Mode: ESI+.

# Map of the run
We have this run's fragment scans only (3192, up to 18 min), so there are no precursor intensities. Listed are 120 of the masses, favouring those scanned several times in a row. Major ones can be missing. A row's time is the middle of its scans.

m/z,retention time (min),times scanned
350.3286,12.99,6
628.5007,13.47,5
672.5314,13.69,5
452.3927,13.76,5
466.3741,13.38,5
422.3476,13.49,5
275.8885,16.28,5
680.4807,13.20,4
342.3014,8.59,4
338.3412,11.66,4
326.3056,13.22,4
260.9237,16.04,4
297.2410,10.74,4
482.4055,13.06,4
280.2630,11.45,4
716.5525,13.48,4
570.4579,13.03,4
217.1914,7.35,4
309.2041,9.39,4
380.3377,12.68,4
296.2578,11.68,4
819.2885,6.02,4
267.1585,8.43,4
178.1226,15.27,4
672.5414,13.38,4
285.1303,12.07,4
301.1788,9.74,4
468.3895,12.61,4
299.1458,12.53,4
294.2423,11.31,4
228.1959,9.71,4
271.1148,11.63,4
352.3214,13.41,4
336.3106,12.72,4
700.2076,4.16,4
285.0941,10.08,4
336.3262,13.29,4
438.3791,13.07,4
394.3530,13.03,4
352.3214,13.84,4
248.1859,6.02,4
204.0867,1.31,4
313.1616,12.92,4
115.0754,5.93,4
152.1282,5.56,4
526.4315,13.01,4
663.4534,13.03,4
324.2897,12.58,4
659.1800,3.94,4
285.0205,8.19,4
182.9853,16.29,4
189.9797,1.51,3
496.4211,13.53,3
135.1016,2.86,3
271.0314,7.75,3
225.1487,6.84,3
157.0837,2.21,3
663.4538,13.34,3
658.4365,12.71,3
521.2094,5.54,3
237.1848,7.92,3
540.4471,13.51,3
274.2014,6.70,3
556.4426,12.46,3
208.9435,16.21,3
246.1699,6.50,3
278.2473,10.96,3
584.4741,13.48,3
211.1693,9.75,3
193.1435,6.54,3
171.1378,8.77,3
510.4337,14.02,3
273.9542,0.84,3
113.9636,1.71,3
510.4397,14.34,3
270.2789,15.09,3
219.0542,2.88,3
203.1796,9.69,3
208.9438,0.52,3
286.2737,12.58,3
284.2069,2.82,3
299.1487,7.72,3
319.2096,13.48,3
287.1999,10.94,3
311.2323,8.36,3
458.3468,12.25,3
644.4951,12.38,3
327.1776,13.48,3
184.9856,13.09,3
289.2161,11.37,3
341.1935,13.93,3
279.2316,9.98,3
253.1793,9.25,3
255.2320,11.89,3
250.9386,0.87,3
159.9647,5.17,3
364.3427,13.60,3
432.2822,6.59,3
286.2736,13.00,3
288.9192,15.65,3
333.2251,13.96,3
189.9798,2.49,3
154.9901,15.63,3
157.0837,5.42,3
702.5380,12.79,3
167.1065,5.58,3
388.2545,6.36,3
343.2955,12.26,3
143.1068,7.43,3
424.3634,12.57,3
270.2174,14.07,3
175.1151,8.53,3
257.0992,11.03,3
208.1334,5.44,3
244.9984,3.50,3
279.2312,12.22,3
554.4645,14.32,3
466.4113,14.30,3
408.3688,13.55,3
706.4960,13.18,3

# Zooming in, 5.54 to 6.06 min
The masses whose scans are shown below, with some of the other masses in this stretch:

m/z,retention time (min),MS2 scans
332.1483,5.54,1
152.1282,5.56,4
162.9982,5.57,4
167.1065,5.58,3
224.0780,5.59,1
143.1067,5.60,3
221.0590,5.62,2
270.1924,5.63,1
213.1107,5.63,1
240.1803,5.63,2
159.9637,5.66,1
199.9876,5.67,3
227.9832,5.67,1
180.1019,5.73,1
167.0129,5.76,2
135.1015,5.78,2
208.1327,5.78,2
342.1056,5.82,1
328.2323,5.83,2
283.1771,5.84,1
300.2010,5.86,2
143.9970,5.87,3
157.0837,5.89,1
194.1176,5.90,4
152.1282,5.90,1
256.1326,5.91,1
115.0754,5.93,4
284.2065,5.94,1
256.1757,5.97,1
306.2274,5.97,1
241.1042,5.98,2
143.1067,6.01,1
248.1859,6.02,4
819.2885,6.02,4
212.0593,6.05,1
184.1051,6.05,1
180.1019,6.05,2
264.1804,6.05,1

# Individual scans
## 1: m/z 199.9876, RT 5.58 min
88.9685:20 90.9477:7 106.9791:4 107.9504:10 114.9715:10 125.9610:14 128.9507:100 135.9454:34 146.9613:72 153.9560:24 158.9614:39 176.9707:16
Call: Reads as inorganic or metal-containing ion.

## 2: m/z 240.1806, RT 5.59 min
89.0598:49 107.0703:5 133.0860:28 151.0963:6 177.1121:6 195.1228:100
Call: Likely 3,6,9,12-Tetraoxatetradecan-1-ol, CCOCCOCCOCCOCCO (C10H22O5, [M+NH4]+).
Candidates for C10H22O5 [M+NH4]+, with the chance of each: 3,6,9,12-Tetraoxatetradecan-1-ol, CCOCCOCCOCCOCCO: 0.73 | none of these: 0.27
Peak assignments: 195.1228 C8H19O5+ (loss of C2H7N) | 177.1121 C8H17O4+ | 151.0963 C6H15O4+ from *OCCOCCOCCO | 107.0703 C4H11O3+ from *OCCOCCO | 89.0598 C4H9O2+

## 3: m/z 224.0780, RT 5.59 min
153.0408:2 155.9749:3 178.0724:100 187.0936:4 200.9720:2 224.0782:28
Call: [M+H]+ of C8H9N5O3; best candidate, uncertain: 2-[(6-oxo-1,7-dihydropurin-2-yl)amino]propanoic acid, CC(Nc1nc2nc[nH]c2c(=O)[nH]1)C(=O)O.
Candidates for C8H9N5O3 [M+H]+, with the chance of each: 2-[(6-oxo-1,7-dihydropurin-2-yl)amino]propanoic acid, CC(Nc1nc2nc[nH]c2c(=O)[nH]1)C(=O)O: 0.54 | none of these: 0.46
Peak assignments: 224.0782 C8H10N5O3+ (precursor) | 178.0724 C7H8N5O+ (loss of CH2O2)

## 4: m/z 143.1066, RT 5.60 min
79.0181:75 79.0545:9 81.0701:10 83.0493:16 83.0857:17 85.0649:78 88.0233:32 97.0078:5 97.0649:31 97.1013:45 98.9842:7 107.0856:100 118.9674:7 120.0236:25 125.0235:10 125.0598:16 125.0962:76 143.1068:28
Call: C8H15O2+; most likely C8H14O2 as [M+H]+. No structure assigned.
Candidates for C8H14O2 [M+H]+, with the chance of each: octane-2,7-dione, CC(=O)CCCCC(C)=O: 0.05 | 3-methylheptane-2,6-dione, CC(=O)CCC(C)C(C)=O: 0.04 | 2-methyl-6-oxoheptanal, CC(=O)CCCC(C)C=O: 0.03 | none of these: 0.88
Peak assignments: 143.1068 C8H15O2+ (precursor) | 125.0962 C8H13O+ (loss of H2O) | 107.0856 C8H11+ (loss of 2 H2O) | 97.1013 C7H13+ (loss of CH2O2) | 97.0649 C6H9O+ (loss of C2H6O) | 85.0649 C5H9O+ (loss of C3H6O) | 83.0857 C6H11+ (loss of C2H4O2) | 83.0493 C5H7O+ (loss of C3H8O) | 81.0701 C6H9+ (loss of C2H6O2) | 79.0545 C6H7+

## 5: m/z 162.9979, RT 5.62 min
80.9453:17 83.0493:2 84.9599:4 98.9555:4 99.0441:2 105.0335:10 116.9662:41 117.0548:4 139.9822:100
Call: Reads as inorganic or metal-containing ion.

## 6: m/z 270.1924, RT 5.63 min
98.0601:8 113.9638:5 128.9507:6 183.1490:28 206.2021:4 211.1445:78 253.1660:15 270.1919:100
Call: [M+H]+ of C12H23N5O2; a weak lead is cyclo(L-Leu-Arg), CC(C)CC1NC(=O)C(CCCNC(=N)N)NC1=O or something close to it.
Candidates for C12H23N5O2 [M+H]+, with the chance of each: cyclo(L-Leu-Arg), CC(C)CC1NC(=O)C(CCCNC(=N)N)NC1=O: 0.36 | CCC(C)C1NC(=O)C(CCCNC(=N)N)NC1=O (in silico): 0.08 | none of these: 0.56
Peak assignments: 270.1919 C12H24N5O2+ (precursor) | 253.1660 C12H21N4O2+ (loss of NH3) | 211.1445 C11H19N2O2+ (loss of CH5N3) | 183.1490 C10H19N2O+ (loss of C2H5N3O) | 98.0601 C5H8NO+

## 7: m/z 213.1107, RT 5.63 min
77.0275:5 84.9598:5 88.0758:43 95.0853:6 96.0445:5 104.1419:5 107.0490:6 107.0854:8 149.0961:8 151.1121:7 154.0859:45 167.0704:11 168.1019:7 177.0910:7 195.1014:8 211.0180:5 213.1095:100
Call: Fragments with one fitting formula: 151.1121 C10H15O+, 107.0854 C8H11+, 95.0853 C7H11+, 88.0758 C4H10NO+.

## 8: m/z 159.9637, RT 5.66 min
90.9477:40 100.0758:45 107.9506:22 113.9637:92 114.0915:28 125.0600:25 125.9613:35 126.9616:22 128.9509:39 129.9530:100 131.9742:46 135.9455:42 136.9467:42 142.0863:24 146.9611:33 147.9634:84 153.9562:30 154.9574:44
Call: Reads as inorganic or metal-containing ion.

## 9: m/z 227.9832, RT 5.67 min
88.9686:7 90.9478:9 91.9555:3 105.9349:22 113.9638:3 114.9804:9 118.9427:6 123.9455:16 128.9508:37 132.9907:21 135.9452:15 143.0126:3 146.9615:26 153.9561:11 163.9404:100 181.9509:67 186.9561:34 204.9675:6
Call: Reads as inorganic or metal-containing ion.

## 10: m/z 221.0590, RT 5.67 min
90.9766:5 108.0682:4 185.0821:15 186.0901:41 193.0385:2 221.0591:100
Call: C10H10ClN4+; most likely C10H9ClN4 as [M+H]+. No structure assigned.
Candidates for C10H9ClN4 [M+H]+, with the chance of each: 4-N-(6-chloropyridazin-3-yl)benzene-1,4-diamine, Nc1ccc(Nc2ccc(Cl)nn2)cc1: 0.15 | 4-N-(5-chloropyrimidin-2-yl)benzene-1,4-diamine, Nc1ccc(Nc2ncc(Cl)cn2)cc1: 0.04 | Nc1ccc(Nc2nccc(Cl)n2)cc1 (in silico): 0.03 | none of these: 0.78
Peak assignments: 221.0591 C10H10ClN4+ (precursor) | 186.0901 C10H10N4+• | 185.0821 C10H9N4+ (loss of HCl) | 108.0682 C6H8N2+•

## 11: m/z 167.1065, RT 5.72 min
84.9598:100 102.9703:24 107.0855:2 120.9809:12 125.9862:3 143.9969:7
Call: Best ion formula, uncertain: C10H15O2+. Some main peaks are unassigned, so the spectrum may be mixed.

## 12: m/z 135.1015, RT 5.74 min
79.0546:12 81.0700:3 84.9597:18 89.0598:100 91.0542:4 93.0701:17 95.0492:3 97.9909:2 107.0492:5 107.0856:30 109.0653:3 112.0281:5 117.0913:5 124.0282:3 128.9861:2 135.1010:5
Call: C6H15O3+; most likely C6H14O3 as [M+H]+. No structure assigned. Class: Organooxygen compounds.
Candidates for C6H14O3 [M+H]+, with the chance of each: 2-(2-Ethoxyethoxy)ethanol, CCOCCOCCO: 0.44 | none of these: 0.56
Peak assignments: 135.1010 C6H15O3+ (precursor) | 117.0913 C6H13O2+ (loss of H2O) | 89.0598 C4H9O2+ (loss of C2H6O)

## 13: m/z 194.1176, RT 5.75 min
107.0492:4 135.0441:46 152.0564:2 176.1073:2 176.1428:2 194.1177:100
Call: Composition C11H16NO2+; not identified further.
Peak assignments: 194.1177 C11H16NO2+ (precursor) | 176.1073 C11H14NO+ (loss of H2O) | 135.0441 C8H7O2+ (loss of C3H9N) | 107.0492 C7H7O+ (loss of C4H9NO)

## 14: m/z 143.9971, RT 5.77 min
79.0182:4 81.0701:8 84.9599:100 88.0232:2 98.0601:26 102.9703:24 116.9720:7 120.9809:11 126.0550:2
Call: Reads as calcium adduct ion (CaC3H6NO3+).

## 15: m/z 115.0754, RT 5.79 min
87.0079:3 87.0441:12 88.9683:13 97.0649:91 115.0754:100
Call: C6H11O2+; most likely C6H10O2 as [M+H]+. No structure assigned.
Candidates for C6H10O2 [M+H]+, with the chance of each: Caprolactone, O=C1CCCCCO1: 0.17 | 3-hexenoic acid, CCC=CCC(=O)O: 0.07 | Cyclopentanecarboxylic acid, O=C(O)C1CCCC1: 0.04 | 5-Hexanolide, CC1CCCC(=O)O1: 0.04 | none of these: 0.68
Peak assignments: 115.0754 C6H11O2+ (precursor) | 97.0649 C6H9O+ (loss of H2O) | 87.0441 C4H7O2+ (loss of C2H4)

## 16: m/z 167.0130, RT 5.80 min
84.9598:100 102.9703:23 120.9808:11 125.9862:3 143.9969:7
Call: Reads as inorganic or metal-containing ion.

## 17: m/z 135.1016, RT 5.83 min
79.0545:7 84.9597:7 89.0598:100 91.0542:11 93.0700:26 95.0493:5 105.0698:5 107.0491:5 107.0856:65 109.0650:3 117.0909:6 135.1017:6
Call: [M+H]+ of C6H14O3; best candidate, uncertain: 2-(2-Ethoxyethoxy)ethanol, CCOCCOCCO.

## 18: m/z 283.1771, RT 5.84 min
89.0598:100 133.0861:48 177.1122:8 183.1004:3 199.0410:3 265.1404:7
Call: Likely Hexaethylene glycol, OCCOCCOCCOCCOCCOCCO (C12H26O7, [M+H]+). Class: Organooxygen compounds.
Candidates for C12H26O7 [M+H]+, with the chance of each: Hexaethylene glycol, OCCOCCOCCOCCOCCOCCO: 0.85 | none of these: 0.15
Peak assignments: 177.1122 C8H17O4+ from *CCOCCOCCOCCO | 133.0861 C6H13O3+ from *CCOCCOCCO | 89.0598 C4H9O2+ from *CCOCCO

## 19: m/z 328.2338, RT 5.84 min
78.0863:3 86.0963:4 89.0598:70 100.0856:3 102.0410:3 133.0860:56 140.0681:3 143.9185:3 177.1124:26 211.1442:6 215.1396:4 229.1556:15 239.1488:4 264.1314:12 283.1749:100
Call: [M+NH4]+ of C14H30O7; best candidate, uncertain: CCOCCOCCOCCOCCOCCOCCO.
Candidates for C14H30O7 [M+NH4]+, with the chance of each: CCOCCOCCOCCOCCOCCOCCO: 0.61 | none of these: 0.39
Peak assignments: 283.1749 C12H27O7+ (loss of C2H7N) | 177.1124 C8H17O4+ | 133.0860 C6H13O3+ | 89.0598 C4H9O2+

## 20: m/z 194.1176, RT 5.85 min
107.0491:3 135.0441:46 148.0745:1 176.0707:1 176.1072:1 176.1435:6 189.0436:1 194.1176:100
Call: Composition C11H16NO2+; not identified further.
Peak assignments: 194.1176 C11H16NO2+ (precursor) | 135.0441 C8H7O2+ (loss of C3H9N) | 107.0491 C7H7O+ (loss of C4H9NO)

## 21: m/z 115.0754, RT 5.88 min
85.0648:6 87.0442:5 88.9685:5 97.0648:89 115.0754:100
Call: C6H11O2+; most likely C6H10O2 as [M+H]+. No structure assigned.
Candidates for C6H10O2 [M+H]+, with the chance of each: 3-hexenoic acid, CCC=CCC(=O)O: 0.19 | 5-Hexanolide, CC1CCCC(=O)O1: 0.06 | Hexane-2,5-dione, CC(=O)CCC(C)=O: 0.06 | 4-Methyl-2-pentenoic acid, CC(C)C=CC(=O)O: 0.05 | Cyclopentanecarboxylic acid, O=C(O)C1CCCC1: 0.04 | none of these: 0.60
Peak assignments: 115.0754 C6H11O2+ (precursor) | 97.0648 C6H9O+ (loss of H2O) | 87.0442 C4H7O2+ (loss of C2H4) | 85.0648 C5H9O+ (loss of CH2O)

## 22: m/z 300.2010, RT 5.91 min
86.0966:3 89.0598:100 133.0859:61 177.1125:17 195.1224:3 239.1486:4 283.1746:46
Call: Best structure, with high confidence: Hexaethylene glycol, OCCOCCOCCOCCOCCOCCO (C12H26O7, [M+NH4]+).
Candidates for C12H26O7 [M+NH4]+, with the chance of each: Hexaethylene glycol, OCCOCCOCCOCCOCCOCCO: 0.95 | none of these: 0.05
Peak assignments: 283.1746 C12H27O7+ (loss of NH3) | 133.0859 C6H13O3+ from *CCOCCOCCO | 89.0598 C4H9O2+ from *CCOCCO

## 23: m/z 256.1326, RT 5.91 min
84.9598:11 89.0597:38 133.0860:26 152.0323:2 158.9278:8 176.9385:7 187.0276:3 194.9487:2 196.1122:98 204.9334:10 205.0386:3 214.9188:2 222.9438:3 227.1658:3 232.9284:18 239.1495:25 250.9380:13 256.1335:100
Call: Best ion formula, uncertain: C16H18NO2+.
Peak assignments: 256.1335 C16H18NO2+ (precursor) | 196.1122 C14H14N+ (loss of C2H4O2)

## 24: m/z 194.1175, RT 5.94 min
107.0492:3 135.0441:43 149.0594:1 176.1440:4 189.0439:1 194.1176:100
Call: Composition C11H16NO2+; not identified further.
Peak assignments: 194.1176 C11H16NO2+ (precursor) | 135.0441 C8H7O2+ (loss of C3H9N) | 107.0492 C7H7O+ (loss of C4H9NO)

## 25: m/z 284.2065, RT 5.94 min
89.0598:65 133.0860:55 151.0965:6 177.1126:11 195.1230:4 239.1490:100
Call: [M+NH4]+ of C12H26O6; best candidate, uncertain: 3,6,9,12,15-Pentaoxaheptadecan-1-ol, CCOCCOCCOCCOCCOCCO.
Candidates for C12H26O6 [M+NH4]+, with the chance of each: 3,6,9,12,15-Pentaoxaheptadecan-1-ol, CCOCCOCCOCCOCCOCCO: 0.55 | none of these: 0.45
Peak assignments: 239.1490 C10H23O6+ (loss of C2H7N) | 195.1230 C8H19O5+ (loss of C4H11NO) | 151.0965 C6H15O4+ | 133.0860 C6H13O3+ | 89.0598 C4H9O2+

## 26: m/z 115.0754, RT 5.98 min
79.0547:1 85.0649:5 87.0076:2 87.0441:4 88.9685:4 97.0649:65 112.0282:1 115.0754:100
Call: C6H11O2+; most likely C6H10O2 as [M+H]+. No structure assigned.
Candidates for C6H10O2 [M+H]+, with the chance of each: 3-hexenoic acid, CCC=CCC(=O)O: 0.19 | 5-Hexanolide, CC1CCCC(=O)O1: 0.06 | Hexane-2,5-dione, CC(=O)CCC(C)=O: 0.06 | 4-Methyl-2-pentenoic acid, CC(C)C=CC(=O)O: 0.05 | Cyclopentanecarboxylic acid, O=C(O)C1CCCC1: 0.04 | none of these: 0.60
Peak assignments: 115.0754 C6H11O2+ (precursor) | 97.0649 C6H9O+ (loss of H2O) | 87.0441 C4H7O2+ (loss of C2H4) | 85.0649 C5H9O+ (loss of CH2O)

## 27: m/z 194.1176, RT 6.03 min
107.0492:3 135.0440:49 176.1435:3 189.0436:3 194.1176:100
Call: Composition C11H16NO2+; not identified further.
Peak assignments: 194.1176 C11H16NO2+ (precursor) | 135.0440 C8H7O2+ (loss of C3H9N) | 107.0492 C7H7O+ (loss of C4H9NO)

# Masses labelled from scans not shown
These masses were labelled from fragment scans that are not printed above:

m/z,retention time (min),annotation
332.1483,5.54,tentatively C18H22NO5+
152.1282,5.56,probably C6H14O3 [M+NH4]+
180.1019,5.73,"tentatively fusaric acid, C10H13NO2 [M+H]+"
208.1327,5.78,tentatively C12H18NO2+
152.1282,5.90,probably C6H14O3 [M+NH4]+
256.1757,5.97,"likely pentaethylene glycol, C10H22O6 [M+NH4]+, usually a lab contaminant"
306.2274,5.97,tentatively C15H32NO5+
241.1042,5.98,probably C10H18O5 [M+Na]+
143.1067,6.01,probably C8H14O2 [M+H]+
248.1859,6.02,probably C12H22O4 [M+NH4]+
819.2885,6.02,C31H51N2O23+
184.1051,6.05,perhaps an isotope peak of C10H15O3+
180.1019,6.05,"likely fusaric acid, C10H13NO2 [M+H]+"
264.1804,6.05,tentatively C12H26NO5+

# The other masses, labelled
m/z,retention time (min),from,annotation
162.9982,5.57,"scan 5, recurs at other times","probably an inorganic or metal-containing ion (perhaps background, or a peak's tail)"
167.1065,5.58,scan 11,tentatively C10H15O2+ (the spectrum may be mixed)
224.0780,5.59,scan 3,"tentatively 2-[(6-oxo-1,7-dihydropurin-2-yl)amino]propanoic acid, C8H9N5O3 [M+H]+"
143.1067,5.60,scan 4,probably C8H14O2 [M+H]+
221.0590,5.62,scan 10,probably C10H9ClN4 [M+H]+
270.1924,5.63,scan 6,"tentatively cyclo(L-Leu-Arg) or an isomer, C12H23N5O2 [M+H]+"
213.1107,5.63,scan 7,unknown
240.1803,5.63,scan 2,"likely 3,6,9,12-Tetraoxatetradecan-1-ol, C10H22O5 [M+NH4]+, usually a lab contaminant"
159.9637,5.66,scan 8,probably an inorganic or metal-containing ion
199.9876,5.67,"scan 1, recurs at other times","probably an inorganic or metal-containing ion (perhaps background, or a peak's tail)"
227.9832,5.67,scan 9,probably an inorganic or metal-containing ion
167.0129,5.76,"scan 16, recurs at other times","probably an inorganic or metal-containing ion (perhaps background, or a peak's tail)"
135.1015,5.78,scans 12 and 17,"tentatively 2-(2-Ethoxyethoxy)ethanol, C6H14O3 [M+H]+, usually a lab contaminant"
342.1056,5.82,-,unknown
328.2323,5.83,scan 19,"tentatively CCOCCOCCOCCOCCOCCOCCO, C14H30O7 [M+NH4]+, usually a lab contaminant"
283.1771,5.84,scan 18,"likely Hexaethylene glycol, C12H26O7 [M+H]+, usually a lab contaminant"
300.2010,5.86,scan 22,"Hexaethylene glycol, C12H26O7 [M+NH4]+, usually a lab contaminant"
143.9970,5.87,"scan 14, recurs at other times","probably a calcium adduct ion (perhaps background, or a peak's tail)"
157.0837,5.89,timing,probably [M+Na]+ of the molecule that gives 152.1282 (C6H14O3)
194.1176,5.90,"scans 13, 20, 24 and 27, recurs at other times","C11H16NO2+ (perhaps background, or a peak's tail)"
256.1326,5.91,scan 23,tentatively C16H18NO2+
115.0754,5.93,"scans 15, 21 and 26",probably C6H10O2 [M+H]+
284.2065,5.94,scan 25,"tentatively 3,6,9,12,15-Pentaoxaheptadecan-1-ol, C12H26O6 [M+NH4]+, usually a lab contaminant"
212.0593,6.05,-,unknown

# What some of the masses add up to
- At 5.90 min, 2 masses probably come from one molecule, C6H14O3: 152.1282 [M+NH4]+ and 157.0837 [M+Na]+.